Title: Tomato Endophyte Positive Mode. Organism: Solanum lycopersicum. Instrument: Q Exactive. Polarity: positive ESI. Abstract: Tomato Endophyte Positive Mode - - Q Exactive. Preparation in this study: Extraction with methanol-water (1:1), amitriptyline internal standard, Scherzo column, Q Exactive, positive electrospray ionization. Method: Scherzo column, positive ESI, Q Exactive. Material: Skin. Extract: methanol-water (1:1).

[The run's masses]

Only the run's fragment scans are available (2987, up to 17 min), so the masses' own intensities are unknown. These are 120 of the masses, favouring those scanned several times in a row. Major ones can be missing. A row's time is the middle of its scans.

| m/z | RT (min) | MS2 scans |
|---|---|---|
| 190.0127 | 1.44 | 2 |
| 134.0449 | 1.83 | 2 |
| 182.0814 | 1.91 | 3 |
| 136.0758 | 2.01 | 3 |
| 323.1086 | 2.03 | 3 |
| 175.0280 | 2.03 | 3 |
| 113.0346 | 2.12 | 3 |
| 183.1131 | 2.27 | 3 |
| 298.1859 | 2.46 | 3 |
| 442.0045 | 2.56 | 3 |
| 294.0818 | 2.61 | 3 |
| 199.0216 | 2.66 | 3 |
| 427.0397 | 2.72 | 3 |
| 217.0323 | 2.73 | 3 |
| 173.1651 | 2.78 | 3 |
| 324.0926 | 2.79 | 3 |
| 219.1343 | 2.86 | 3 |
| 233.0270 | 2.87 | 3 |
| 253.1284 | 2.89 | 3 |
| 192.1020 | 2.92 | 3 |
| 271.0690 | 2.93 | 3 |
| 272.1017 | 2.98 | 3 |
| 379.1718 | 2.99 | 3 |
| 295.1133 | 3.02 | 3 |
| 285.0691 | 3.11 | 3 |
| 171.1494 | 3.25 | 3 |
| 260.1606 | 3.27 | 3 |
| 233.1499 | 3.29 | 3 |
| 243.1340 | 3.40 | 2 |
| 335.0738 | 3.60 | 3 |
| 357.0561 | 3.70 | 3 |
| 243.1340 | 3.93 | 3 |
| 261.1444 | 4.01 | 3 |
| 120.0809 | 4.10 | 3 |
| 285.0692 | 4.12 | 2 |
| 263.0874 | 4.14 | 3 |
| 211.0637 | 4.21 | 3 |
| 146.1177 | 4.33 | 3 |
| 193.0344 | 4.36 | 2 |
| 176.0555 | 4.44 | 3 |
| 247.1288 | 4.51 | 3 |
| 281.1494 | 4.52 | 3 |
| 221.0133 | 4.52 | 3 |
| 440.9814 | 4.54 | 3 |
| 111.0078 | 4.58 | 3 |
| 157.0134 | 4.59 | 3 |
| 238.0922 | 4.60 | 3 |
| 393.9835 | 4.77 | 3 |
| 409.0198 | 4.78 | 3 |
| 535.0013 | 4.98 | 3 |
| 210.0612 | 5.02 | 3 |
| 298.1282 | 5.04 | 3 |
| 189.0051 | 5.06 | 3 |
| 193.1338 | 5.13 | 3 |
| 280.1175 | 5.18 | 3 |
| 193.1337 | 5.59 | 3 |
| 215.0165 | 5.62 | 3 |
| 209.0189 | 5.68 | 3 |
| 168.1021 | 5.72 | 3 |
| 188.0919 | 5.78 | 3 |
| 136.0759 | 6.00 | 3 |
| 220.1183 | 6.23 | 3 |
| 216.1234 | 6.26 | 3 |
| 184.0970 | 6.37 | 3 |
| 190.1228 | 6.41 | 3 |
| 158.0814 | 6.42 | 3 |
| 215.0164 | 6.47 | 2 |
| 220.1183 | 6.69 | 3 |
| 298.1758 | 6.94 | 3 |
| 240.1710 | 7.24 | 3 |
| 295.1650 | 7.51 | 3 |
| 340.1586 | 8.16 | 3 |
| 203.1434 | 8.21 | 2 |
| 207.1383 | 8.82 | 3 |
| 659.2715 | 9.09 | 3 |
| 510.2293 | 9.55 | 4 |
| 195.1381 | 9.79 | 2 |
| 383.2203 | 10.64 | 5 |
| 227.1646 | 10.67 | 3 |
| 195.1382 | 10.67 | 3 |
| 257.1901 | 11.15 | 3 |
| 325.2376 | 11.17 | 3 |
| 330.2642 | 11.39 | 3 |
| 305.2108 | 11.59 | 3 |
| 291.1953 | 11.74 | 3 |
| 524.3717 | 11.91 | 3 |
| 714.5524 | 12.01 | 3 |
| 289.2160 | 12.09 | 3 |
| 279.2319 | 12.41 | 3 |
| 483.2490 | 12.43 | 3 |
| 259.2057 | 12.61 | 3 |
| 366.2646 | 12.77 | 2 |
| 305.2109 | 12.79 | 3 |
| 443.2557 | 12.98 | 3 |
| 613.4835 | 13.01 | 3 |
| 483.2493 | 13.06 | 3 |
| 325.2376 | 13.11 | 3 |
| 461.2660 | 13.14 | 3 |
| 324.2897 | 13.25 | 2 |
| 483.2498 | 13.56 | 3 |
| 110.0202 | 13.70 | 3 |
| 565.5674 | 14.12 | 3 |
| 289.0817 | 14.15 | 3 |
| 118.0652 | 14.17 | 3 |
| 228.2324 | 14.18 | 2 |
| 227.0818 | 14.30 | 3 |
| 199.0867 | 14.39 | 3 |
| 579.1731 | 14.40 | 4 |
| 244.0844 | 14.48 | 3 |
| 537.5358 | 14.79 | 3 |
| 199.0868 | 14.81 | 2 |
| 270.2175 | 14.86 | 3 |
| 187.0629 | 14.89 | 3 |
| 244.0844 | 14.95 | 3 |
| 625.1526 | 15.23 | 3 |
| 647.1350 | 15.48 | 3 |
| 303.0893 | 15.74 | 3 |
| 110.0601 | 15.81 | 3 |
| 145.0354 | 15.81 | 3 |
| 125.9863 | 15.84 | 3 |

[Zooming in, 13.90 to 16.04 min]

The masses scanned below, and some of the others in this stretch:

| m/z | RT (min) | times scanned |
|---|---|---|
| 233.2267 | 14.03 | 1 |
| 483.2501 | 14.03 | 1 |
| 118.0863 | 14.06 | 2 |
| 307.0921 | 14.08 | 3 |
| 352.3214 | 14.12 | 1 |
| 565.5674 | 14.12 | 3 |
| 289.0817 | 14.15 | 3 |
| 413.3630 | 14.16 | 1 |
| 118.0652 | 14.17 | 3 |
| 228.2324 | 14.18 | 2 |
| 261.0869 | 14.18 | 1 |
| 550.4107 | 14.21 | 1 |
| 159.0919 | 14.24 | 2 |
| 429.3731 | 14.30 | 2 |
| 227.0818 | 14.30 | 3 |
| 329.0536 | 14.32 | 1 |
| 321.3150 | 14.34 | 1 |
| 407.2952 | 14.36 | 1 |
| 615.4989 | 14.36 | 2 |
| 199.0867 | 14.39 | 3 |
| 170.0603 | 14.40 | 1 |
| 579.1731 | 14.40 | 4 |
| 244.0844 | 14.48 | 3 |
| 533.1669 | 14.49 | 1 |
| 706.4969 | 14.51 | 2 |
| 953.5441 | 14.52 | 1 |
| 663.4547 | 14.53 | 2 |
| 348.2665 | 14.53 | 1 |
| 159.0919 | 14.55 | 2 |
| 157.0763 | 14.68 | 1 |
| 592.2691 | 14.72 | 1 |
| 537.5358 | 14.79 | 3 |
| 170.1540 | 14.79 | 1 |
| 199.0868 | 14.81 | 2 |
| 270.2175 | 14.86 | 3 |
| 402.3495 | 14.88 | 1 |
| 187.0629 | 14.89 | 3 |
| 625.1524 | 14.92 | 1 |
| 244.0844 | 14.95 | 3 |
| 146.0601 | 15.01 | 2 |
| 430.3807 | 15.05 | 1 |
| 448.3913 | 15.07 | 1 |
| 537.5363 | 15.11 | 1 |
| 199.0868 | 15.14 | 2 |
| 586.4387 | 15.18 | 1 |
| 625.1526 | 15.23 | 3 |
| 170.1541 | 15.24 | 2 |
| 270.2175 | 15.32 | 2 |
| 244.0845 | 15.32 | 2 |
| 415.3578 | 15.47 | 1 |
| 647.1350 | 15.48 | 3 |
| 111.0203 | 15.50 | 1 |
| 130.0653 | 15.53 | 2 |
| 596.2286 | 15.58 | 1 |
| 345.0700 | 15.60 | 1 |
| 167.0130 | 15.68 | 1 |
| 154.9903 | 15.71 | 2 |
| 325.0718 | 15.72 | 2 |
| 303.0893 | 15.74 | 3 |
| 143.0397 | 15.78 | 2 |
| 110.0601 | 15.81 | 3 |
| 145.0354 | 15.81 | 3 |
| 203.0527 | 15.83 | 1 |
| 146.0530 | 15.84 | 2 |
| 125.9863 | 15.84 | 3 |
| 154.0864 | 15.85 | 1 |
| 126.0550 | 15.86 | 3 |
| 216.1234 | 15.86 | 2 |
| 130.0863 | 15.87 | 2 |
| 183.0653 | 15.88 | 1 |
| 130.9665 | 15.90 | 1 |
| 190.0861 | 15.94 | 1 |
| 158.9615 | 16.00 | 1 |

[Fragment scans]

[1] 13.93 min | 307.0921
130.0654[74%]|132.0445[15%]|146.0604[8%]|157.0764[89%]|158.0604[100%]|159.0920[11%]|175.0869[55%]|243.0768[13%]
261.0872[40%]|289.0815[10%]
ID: Likely formula C14H14N2O6 ([M+H]+, ion C14H15N2O6+). Confidence 0.97.
Assigned peaks: 289.0815 C14H13N2O5+ (H2O lost) | 261.0872 C13H13N2O4+ (CH2O2 lost) | 243.0768 C13H11N2O3+ (CH2O2 + H2O lost) | 175.0869 C10H11N2O+ | 159.0920 C10H11N2+ | 158.0604 C10H8NO+ | 157.0764 C10H9N2+ | 146.0604 C9H8NO+ | 132.0445 C8H6NO+ | 130.0654 C9H8N+

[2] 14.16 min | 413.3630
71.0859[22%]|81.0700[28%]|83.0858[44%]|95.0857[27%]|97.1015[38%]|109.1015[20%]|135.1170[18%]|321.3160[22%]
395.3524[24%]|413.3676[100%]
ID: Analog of MG 18:1; mass difference +56.0626, +C4H8. (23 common, 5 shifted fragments) So [M+H]+ of C25H48O4. Most simply C4H8 more (longer chain), position undetermined. The scaffold is a hypothesis.
Assigned peaks: 413.3676 C25H49O4+ precursor | 395.3524 C25H47O3+ (H2O lost) | 321.3160 C22H41O+ (C3H8O3 lost) | 135.1170 C10H15+ | 109.1015 C8H13+ | 97.1015 C7H13+ | 95.0857 C7H11+ | 83.0858 C6H11+ | 81.0700 C6H9+ | 71.0859 C5H11+

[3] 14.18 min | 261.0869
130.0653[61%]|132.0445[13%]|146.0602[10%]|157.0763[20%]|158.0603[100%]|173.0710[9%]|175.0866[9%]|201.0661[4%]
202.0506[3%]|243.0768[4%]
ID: Composition C13H13N2O4+; not identified further. Confidence 0.99.
Assigned peaks: 175.0866 C10H11N2O+ (C3H2O3 lost) | 173.0710 C10H9N2O+ (C3H4O3 lost) | 158.0603 C10H8NO+ | 157.0763 C10H9N2+ | 146.0602 C9H8NO+ | 132.0445 C8H6NO+ | 130.0653 C9H8N+

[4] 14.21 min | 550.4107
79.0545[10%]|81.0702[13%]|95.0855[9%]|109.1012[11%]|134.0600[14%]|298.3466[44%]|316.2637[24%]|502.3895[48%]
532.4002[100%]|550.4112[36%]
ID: C32H56NO6+ fits the precursor's mass; [M+H]+ of C32H55NO6. Structure not assigned.
Assigned peaks: 550.4112 C32H56NO6+ precursor | 532.4002 C32H54NO5+ (H2O lost) | 502.3895 C31H52NO4+ (CH4O2 lost) | 316.2637 C21H34NO+ | 298.3466 C20H44N+ | 134.0600 C8H8NO+ | 109.1012 C8H13+ | 95.0855 C7H11+ | 81.0702 C6H9+ | 79.0545 C6H7+

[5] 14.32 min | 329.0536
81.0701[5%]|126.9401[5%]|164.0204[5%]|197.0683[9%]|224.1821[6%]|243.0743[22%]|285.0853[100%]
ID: Tentative composition C14H14KN2O5+. Another ion of the same compound would help confirm this. Some main peaks are unassigned, so the spectrum may be mixed.

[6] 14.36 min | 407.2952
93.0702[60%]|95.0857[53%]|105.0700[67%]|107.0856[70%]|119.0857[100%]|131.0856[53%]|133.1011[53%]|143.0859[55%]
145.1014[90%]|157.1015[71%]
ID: Tentative composition C28H39O2+. Confidence 0.77.
Assigned peaks: 157.1015 C12H13+ | 145.1014 C11H13+ | 143.0859 C11H11+ | 133.1011 C10H13+ | 131.0856 C10H11+ | 119.0857 C9H11+ | 107.0856 C8H11+ | 105.0700 C8H9+ | 95.0857 C7H11+ | 93.0702 C7H9+

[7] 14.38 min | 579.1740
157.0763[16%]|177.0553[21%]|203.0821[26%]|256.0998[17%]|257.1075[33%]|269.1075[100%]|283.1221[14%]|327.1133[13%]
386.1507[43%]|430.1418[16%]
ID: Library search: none. Candidate ion formulas, none certain: C31H28N2NaO8+ 0.10. By mass alone: 157.0763 C10H9N2+.

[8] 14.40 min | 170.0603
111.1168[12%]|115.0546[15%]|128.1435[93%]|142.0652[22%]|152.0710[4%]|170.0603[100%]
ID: Tentative composition C11H8NO+.

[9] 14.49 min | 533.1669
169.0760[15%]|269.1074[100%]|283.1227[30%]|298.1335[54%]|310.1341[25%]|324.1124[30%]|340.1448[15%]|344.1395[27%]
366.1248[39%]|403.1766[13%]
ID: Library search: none. No formula scored well.

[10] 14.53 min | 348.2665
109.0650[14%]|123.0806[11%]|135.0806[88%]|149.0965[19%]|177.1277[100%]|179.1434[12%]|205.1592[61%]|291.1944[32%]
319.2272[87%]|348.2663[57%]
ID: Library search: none. No formula scored well. By mass alone: 149.0965 C10H13O+, 135.0806 C9H11O+, 123.0806 C8H11O+, 109.0650 C7H9O+.

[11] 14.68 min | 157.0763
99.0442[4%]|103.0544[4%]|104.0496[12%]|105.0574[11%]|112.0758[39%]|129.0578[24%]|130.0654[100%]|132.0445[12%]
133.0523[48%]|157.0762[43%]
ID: Tentative composition C10H9N2+. Confidence 0.79.
Assigned peaks: 157.0762 C10H9N2+ precursor | 130.0654 C9H8N+ (HCN lost) | 129.0578 C9H7N+• | 105.0574 C7H7N+• | 104.0496 C7H6N+ (C3H3N lost)

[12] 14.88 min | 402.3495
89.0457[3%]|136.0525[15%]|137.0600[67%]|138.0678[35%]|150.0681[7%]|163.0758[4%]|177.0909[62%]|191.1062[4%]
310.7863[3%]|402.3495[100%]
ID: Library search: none. Candidate ion formulas, none certain: C23H49NO2P+ 0.18.

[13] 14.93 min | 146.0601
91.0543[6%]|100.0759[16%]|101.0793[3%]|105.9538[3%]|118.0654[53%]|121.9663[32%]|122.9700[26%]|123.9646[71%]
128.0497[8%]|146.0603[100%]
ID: Composition C9H8NO+; not identified further.

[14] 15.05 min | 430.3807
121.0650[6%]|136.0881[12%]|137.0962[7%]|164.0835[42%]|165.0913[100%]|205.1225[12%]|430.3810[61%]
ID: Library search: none. Candidate ion formulas, none certain: C25H53NO2P+ 0.09. By mass alone: 137.0962 C9H13O+, 121.0650 C8H9O+.

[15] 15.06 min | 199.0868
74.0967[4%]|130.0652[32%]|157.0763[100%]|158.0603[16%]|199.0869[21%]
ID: Composition C12H11N2O+; not identified further. Confidence 0.99.
Assigned peaks: 199.0869 C12H11N2O+ precursor | 158.0603 C10H8NO+ (C2H3N lost) | 157.0763 C10H9N2+ (C2H2O lost) | 130.0652 C9H8N+ (C3H3NO lost)
Structure candidates for C12H10N2O [M+H]+, most likely first: Pimprinine, Cc1ncc(-c2c[nH]c3ccccc23)o1, p=34% | none of these, p=66%

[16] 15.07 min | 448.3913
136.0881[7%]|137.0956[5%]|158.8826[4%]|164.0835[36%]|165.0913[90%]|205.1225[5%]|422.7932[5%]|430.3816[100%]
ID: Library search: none. Candidate ion formulas, none certain: C27H50N3O2+ 0.75. If right, neutral C27H49N3O2, [M+H]+. Under C27H50N3O2+: assigned product ions: 430.3816 C27H48N3O+, 205.1225 C13H17O2+, 165.0913 C10H13O2+, 137.0956 C9H13O+. Mass differences fit H2O to 430.3816.

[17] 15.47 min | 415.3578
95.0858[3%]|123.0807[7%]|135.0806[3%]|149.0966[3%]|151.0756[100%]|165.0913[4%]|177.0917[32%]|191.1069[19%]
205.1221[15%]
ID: Tentative composition C28H47O2+. Confidence 0.87. Class: Prenol lipids.
Assigned peaks: 205.1221 C13H17O2+ | 191.1069 C12H15O2+ | 177.0917 C11H13O2+ | 151.0756 C9H11O2+ | 123.0807 C8H11O+

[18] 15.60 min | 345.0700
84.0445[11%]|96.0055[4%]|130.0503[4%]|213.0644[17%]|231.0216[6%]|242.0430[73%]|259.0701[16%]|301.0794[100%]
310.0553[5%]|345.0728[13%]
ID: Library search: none. Candidate ion formulas, none certain: C9H18N2O10P+ 0.50; C14H14N2NaO7+ 0.30. Under C9H18N2O10P+: fragment formulas: 301.0794 C8H18N2O8P+, 259.0701 C6H16N2O7P+, 242.0430 C6H13NO7P+, 213.0644 C5H14N2O5P+, 84.0445 C4H6NO+. Mass differences fit CO2 to 301.0794, C3H2O3 to 259.0701.

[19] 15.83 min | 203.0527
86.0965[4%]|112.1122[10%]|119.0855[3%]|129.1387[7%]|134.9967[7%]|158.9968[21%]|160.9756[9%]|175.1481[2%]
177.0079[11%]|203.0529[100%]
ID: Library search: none. No formula scored well.

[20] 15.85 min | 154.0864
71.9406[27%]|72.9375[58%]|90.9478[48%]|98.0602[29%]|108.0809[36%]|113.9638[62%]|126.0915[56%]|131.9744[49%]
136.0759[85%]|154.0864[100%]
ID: Composition C8H12NO2+; not identified further. Another ion of the same compound would help confirm this.

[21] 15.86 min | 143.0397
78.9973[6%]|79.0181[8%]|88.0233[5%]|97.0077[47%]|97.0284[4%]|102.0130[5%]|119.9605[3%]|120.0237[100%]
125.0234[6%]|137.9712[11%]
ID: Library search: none. No formula scored well.

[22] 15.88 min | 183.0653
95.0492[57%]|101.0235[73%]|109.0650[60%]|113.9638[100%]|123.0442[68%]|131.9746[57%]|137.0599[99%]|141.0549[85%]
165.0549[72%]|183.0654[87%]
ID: Composition C9H11O4+; not identified further. Confidence 0.99.
Assigned peaks: 183.0654 C9H11O4+ precursor | 165.0549 C9H9O3+ (H2O lost) | 141.0549 C7H9O3+ (C2H2O lost) | 137.0599 C8H9O2+ (CH2O2 lost) | 123.0442 C7H7O2+ (C2H4O2 lost) | 109.0650 C7H9O+ (C2H2O3 lost) | 101.0235 C4H5O3+ (C5H6O lost) | 95.0492 C6H7O+ (C3H4O3 lost)

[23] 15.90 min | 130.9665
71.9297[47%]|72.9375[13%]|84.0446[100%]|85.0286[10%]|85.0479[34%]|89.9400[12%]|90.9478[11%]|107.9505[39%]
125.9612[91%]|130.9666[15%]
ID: Reads as iron adduct ion (FeC2H5NO2+). Confidence 0.97.

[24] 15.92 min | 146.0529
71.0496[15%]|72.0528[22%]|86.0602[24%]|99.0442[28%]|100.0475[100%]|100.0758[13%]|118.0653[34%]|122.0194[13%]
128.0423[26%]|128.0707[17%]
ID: Composition C6H9O4+; not identified further. The selected precursor is its M+1 isotope peak.

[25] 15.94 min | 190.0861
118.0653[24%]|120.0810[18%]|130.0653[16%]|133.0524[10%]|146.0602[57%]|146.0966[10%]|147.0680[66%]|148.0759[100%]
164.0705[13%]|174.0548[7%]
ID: Composition C11H12NO2+; not identified further. Confidence 1.00.
Assigned peaks: 174.0548 C10H8NO2+ (CH4 lost) | 164.0705 C9H10NO2+ (C2H2 lost) | 148.0759 C9H10NO+ (C2H2O lost) | 147.0680 C9H9NO+• | 146.0966 C10H12N+ (CO2 lost) | 146.0602 C9H8NO+ (C2H4O lost) | 130.0653 C9H8N+ (C2H4O2 lost) | 120.0810 C8H10N+ (C3H2O2 lost) | 118.0653 C8H8N+ (C3H4O2 lost)

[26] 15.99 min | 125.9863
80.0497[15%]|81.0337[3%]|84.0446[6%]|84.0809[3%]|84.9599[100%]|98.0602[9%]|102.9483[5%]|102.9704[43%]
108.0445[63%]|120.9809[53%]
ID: Reads as calcium adduct ion (CaC3H4NO2+). Confidence 0.65.

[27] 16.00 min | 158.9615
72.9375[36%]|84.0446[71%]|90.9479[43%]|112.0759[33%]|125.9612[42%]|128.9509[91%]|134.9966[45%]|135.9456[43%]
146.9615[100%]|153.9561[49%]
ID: Reads as salt cluster ion. Confidence 0.80.

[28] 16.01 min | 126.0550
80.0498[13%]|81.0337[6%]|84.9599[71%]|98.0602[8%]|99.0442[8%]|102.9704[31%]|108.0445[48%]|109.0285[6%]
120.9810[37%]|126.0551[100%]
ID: Likely formula C6H7NO2 ([M+H]+, ion C6H8NO2+).

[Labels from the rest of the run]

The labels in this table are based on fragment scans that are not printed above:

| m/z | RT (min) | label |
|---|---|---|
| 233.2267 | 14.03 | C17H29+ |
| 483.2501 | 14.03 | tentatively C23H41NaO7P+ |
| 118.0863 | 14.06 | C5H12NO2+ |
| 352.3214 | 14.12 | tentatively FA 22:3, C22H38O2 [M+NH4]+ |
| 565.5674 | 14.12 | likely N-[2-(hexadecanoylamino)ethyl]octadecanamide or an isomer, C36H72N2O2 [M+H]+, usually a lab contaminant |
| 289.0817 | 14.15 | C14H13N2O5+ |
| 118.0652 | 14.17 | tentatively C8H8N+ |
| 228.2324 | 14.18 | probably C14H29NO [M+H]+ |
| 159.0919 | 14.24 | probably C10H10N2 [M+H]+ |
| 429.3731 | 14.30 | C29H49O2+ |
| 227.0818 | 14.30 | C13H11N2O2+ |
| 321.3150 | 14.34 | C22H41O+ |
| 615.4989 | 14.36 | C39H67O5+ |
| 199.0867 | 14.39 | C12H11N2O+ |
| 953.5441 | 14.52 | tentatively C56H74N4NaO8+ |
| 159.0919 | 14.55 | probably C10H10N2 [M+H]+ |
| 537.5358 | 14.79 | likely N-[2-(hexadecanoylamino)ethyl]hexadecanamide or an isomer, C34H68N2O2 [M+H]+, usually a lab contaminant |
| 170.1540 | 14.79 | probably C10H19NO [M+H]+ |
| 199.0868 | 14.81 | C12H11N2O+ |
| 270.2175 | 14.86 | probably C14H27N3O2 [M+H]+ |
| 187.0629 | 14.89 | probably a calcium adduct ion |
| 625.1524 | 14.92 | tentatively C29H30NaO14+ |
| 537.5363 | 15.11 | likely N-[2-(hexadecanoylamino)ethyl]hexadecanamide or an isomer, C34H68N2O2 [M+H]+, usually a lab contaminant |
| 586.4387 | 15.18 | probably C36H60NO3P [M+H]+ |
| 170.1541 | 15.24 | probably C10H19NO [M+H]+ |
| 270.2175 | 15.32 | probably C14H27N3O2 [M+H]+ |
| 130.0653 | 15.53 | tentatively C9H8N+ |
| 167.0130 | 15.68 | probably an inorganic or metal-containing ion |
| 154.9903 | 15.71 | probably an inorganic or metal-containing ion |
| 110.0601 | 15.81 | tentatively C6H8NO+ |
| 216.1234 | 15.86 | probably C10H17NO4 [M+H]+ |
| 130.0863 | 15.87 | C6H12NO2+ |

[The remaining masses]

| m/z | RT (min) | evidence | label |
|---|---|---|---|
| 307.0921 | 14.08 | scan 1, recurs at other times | probably C14H14N2O6 [M+H]+ (perhaps background, or a peak's tail) |
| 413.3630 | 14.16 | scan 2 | probably C25H48O4 [M+H]+ |
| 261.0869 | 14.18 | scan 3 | C13H13N2O4+ |
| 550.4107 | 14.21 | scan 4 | probably C32H55NO6 [M+H]+ |
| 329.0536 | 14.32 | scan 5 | tentatively C14H14KN2O5+ (the spectrum may be mixed) |
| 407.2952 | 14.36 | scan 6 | tentatively C28H39O2+ |
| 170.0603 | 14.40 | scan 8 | tentatively C11H8NO+ |
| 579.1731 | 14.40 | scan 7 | unknown |
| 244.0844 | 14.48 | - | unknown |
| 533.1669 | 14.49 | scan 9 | unknown |
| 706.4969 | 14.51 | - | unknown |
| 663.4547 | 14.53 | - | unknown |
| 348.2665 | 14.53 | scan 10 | unknown |
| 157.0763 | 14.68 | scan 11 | tentatively C10H9N2+ |
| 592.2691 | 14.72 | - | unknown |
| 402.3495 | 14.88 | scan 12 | unknown |
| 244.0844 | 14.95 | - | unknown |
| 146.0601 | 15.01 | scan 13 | probably C9H8NO+ |
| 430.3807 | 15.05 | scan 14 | unknown |
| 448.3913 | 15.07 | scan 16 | unknown |
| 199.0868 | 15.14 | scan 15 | C12H11N2O+ |
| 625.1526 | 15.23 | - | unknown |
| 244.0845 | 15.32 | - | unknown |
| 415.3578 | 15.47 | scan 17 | tentatively C28H47O2+ |
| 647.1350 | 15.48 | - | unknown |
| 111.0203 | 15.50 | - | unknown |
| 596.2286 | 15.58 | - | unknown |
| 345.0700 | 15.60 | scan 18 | unknown |
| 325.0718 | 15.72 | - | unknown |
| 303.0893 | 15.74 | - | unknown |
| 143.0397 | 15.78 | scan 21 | unknown |
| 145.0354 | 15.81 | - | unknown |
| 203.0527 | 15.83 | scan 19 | unknown |
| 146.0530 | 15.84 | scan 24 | perhaps an isotope peak of C6H9O4+ |
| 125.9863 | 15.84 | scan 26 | probably a calcium adduct ion |
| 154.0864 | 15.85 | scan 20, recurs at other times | probably C8H12NO2+ (perhaps background, or a peak's tail) |
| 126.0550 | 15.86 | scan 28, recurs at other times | probably C6H7NO2 [M+H]+ (perhaps background, or a peak's tail) |
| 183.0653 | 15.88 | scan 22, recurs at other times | C9H11O4+ (perhaps background, or a peak's tail) |
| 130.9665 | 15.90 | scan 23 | probably an iron adduct ion |
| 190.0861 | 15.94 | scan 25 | C11H12NO2+ |
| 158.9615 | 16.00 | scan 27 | probably a salt cluster ion |